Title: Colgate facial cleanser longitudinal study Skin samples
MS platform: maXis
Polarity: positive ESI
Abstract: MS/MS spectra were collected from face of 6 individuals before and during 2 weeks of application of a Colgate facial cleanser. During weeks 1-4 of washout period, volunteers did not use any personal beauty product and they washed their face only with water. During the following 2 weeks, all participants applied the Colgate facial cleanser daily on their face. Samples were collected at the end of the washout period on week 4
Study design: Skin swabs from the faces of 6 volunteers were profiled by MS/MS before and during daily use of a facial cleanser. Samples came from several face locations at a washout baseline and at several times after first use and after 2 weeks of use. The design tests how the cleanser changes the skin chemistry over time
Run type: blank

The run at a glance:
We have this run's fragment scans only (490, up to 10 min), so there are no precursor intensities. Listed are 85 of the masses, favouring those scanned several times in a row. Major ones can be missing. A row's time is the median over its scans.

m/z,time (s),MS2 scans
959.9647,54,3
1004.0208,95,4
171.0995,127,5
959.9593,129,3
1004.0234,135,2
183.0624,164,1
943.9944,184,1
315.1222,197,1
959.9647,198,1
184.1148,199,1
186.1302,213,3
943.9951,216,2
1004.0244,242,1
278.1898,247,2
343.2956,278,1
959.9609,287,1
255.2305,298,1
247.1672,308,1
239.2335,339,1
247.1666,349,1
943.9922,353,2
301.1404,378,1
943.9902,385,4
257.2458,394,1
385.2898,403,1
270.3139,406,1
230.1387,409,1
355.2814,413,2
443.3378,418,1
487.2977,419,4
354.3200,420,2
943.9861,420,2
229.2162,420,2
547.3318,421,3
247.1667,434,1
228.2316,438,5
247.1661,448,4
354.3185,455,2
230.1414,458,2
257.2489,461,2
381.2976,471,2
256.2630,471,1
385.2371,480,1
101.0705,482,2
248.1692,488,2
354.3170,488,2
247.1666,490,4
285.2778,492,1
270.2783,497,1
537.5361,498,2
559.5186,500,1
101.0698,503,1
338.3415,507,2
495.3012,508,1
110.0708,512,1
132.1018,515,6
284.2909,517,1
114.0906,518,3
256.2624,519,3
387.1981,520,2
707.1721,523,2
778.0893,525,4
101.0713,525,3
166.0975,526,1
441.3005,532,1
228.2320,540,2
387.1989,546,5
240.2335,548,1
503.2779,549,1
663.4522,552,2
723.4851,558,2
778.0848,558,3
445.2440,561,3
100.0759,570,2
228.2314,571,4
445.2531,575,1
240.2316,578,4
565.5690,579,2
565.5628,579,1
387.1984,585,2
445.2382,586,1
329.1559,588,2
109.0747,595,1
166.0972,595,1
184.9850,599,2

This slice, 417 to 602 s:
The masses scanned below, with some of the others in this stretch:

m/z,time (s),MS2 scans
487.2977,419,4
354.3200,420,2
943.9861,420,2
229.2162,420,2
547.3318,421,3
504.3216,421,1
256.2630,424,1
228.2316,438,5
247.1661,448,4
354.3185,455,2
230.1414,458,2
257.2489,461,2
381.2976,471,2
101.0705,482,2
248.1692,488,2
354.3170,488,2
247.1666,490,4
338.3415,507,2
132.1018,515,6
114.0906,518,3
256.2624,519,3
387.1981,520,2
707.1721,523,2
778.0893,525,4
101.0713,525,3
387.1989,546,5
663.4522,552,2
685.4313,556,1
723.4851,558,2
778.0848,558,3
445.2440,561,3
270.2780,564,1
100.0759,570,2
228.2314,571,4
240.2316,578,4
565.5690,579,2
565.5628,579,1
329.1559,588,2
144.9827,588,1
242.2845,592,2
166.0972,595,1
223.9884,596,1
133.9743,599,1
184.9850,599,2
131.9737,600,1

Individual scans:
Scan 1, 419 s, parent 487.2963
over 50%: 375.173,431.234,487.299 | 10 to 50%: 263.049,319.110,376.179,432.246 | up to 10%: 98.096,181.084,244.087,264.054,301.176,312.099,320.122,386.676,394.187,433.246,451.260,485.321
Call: [M+H]+ of C29H43O4P; best candidate, uncertain: CC(C)(C)c1cc2c(c(C(C)(C)C)c1)OP(=O)(O)Oc1c(cc(C(C)(C)C)cc1C(C)(C)C)C2. Confidence 0.55.
Possible structures for C29H43O4P [M+H]+ (probability): CC(C)(C)c1cc2c(c(C(C)(C)C)c1)OP(=O)(O)Oc1c(cc(C(C)(C)C)cc1C(C)(C)C)C2 (0.55); COP1(=O)Oc2c(cc(C(C)(C)C)cc2C(C)(C)C)-c2cc(C(C)(C)C)cc(C(C)(C)C)c2O1 (0.03); CC(C)(C)c1cc(C(C)(C)C)c2cc1Cc1cc(c(C(C)(C)C)cc1C(C)(C)C)OP(=O)(O)O2 (0.03); not listed (0.39)
Fragment ions: 487.299: C29H44O4P+ precursor; 431.234: C25H36O4P+ (C4H8 lost); 375.173: C21H28O4P+; 319.110: C17H20O4P+

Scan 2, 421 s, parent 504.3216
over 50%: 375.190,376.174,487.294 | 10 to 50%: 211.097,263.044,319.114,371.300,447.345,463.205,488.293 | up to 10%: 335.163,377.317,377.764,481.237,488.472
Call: Appears at about the same time as scan 1, and the two masses fit one molecule, C29H43O4P, as [M+H]+ there and [M+NH4]+ here. So this ion is probably C29H47NO4P+.

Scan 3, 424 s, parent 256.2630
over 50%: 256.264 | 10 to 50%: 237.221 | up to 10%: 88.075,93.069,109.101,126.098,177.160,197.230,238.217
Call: Best ion formula, uncertain: C16H34NO+.

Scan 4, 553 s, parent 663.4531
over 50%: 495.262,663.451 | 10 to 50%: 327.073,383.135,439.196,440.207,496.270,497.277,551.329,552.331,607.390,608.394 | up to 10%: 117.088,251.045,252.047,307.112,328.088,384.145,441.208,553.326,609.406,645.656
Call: Likely Tris(2,4-di-tert-butylphenyl)phosphate, CC(C)(C)c1ccc(OP(=O)(Oc2ccc(C(C)(C)C)cc2C(C)(C)C)Oc2ccc(C(C)(C)C)cc2C(C)(C)C)c(C(C)(C)C)c1 (C42H63O4P, [M+H]+). Confidence 0.81.
Possible structures for C42H63O4P [M+H]+ (probability): Tris(2,4-di-tert-butylphenyl)phosphate, CC(C)(C)c1ccc(OP(=O)(Oc2ccc(C(C)(C)C)cc2C(C)(C)C)Oc2ccc(C(C)(C)C)cc2C(C)(C)C)c(C(C)(C)C)c1 (0.81); not listed (0.19)
Fragment ions: 663.451: C42H64O4P+ precursor; 609.406: C38H58O4P+ (C4H6 lost); 607.390: C38H56O4P+ (C4H8 lost); 551.329: C34H48O4P+; 497.277: C30H42O4P+; 495.262: C30H40O4P+; 307.112: C23H15O+; 251.045: C12H12O4P+

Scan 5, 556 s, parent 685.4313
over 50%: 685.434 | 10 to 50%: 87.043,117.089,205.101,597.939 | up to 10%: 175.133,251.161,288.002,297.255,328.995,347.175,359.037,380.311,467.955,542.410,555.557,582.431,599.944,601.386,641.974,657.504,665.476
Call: Comes out with scan 4, and together they fit one molecule, C42H63O4P, as [M+H]+ there and [M+Na]+ here. The ion is then C42H63NaO4P+.

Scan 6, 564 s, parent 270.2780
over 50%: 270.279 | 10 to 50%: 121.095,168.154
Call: Ion formula C17H36NO+; adduct and structure open. A better scan would help confirm this.

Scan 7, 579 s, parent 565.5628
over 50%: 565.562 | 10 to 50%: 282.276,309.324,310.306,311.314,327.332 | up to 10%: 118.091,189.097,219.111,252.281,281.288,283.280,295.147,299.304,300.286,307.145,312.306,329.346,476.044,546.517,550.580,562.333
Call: Ion formula C36H73N2O2+; adduct and structure open. A better scan would help confirm this.

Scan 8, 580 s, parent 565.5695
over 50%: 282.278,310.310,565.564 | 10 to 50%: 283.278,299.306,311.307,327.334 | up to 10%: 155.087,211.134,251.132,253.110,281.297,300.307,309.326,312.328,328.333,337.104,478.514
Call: Likely N-[2-(hexadecanoylamino)ethyl]octadecanamide, CCCCCCCCCCCCCCCCCC(=O)NCCNC(=O)CCCCCCCCCCCCCCC or a close isomer (C36H72N2O2, [M+H]+). Confidence 0.71.
Fragment ions: 565.564: C36H73N2O2+ precursor; 327.334: C20H43N2O+; 311.307: C19H39N2O+; 310.310: C20H40NO+; 309.326: C20H41N2+; 299.306: C18H39N2O+; 282.278: C18H36NO+; 281.297: C18H37N2+

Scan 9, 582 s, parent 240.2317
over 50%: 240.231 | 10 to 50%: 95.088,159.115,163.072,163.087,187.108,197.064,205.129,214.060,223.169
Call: Ion formula C15H30NO+; adduct and structure open. A better scan would help confirm this. Some main peaks are unassigned, so the spectrum may be mixed.

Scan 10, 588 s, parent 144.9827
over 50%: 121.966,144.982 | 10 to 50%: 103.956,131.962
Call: Reads as chromium adduct ion (CrC2H7NO3+). Confidence 0.86.

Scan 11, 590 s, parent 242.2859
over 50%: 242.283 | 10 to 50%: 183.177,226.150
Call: Ion formula C16H36N+; adduct and structure open. A better scan would help confirm this.

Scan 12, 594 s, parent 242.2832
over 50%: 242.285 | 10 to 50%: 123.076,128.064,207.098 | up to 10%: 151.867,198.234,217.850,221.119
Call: Best ion formula, uncertain: C16H36N+.

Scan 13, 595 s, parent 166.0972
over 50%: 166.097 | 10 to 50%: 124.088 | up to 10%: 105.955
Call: Best ion formula, uncertain: C8H12N3O+. A better scan would help confirm this.

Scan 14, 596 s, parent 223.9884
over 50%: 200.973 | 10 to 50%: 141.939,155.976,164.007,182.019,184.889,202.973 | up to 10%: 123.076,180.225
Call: Reads as inorganic or metal-containing ion. A better scan would help confirm this. Confidence 0.78.

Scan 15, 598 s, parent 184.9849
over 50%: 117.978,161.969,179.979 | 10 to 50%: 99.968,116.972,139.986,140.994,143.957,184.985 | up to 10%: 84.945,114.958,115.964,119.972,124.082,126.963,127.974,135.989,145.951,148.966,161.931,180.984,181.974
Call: Reads as inorganic or metal-containing ion. Confidence 0.80.

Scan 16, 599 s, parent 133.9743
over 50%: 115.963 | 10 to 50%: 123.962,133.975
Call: Reads as inorganic or metal-containing ion. Confidence 0.80.

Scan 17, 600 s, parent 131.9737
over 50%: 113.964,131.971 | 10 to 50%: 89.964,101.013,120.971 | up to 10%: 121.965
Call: Reads as iron adduct ion (FeC2H6NO2+). A better scan would help confirm this. Confidence 0.93.

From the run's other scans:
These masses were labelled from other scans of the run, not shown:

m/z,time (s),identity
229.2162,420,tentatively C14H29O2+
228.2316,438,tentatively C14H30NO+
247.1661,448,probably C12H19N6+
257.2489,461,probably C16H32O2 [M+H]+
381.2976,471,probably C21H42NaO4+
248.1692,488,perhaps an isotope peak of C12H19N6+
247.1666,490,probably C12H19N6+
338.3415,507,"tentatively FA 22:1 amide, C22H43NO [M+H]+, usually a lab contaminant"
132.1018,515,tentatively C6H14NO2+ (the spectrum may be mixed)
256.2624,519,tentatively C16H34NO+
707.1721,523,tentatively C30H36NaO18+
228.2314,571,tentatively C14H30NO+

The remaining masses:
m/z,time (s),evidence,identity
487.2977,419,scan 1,"tentatively CC(C)(C)c1cc2c(c(C(C)(C)C)c1)OP(=O)(O)Oc1c(cc(C(C)(C)C)cc1C(C)(C)C)C2, C29H43O4P [M+H]+, usually a lab contaminant"
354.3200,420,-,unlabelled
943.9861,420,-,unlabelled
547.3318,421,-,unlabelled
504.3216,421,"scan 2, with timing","probably [M+NH4]+ of the molecule that gives 487.2977 (C29H43O4P), usually a lab contaminant"
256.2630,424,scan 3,tentatively C16H34NO+
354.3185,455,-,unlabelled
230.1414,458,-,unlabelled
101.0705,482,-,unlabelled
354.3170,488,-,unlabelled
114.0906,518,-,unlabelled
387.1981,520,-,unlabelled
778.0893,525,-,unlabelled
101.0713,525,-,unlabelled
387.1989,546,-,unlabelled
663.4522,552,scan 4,"likely Tris(2,4-di-tert-butylphenyl)phosphate, C42H63O4P [M+H]+, usually a lab contaminant"
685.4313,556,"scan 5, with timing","probably [M+Na]+ of the molecule that gives 663.4522 (likely Tris(2,4-di-tert-butylphenyl)phosphate), usually a lab contaminant"
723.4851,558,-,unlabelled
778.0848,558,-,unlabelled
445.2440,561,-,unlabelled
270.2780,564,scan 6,probably C17H36NO+
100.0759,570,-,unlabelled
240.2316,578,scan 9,probably C15H30NO+ (the spectrum may be mixed)
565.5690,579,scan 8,"likely N-[2-(hexadecanoylamino)ethyl]octadecanamide or an isomer, C36H72N2O2 [M+H]+, usually a lab contaminant"
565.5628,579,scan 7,probably C36H73N2O2+
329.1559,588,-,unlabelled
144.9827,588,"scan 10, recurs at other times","probably a chromium adduct ion (perhaps background, or a peak's tail)"
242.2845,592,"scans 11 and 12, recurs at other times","probably C16H36N+ (perhaps background, or a peak's tail)"
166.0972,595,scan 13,tentatively C8H12N3O+
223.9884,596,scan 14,probably an inorganic or metal-containing ion
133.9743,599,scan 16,probably an inorganic or metal-containing ion
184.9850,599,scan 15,probably an inorganic or metal-containing ion
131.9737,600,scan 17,probably an iron adduct ion

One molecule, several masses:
- At 419 s, 2 masses probably come from one molecule, tentatively CC(C)(C)c1cc2c(c(C(C)(C)C)c1)OP(=O)(O)Oc1c(cc(C(C)(C)C)cc1C(C)(C)C)C2 (C29H43O4P), usually a lab contaminant: 487.2977 [M+H]+ and 504.3216 [M+NH4]+.
- At 552 s, 2 masses probably come from one molecule, likely Tris(2,4-di-tert-butylphenyl)phosphate (C42H63O4P), usually a lab contaminant: 663.4522 [M+H]+ and 685.4313 [M+Na]+.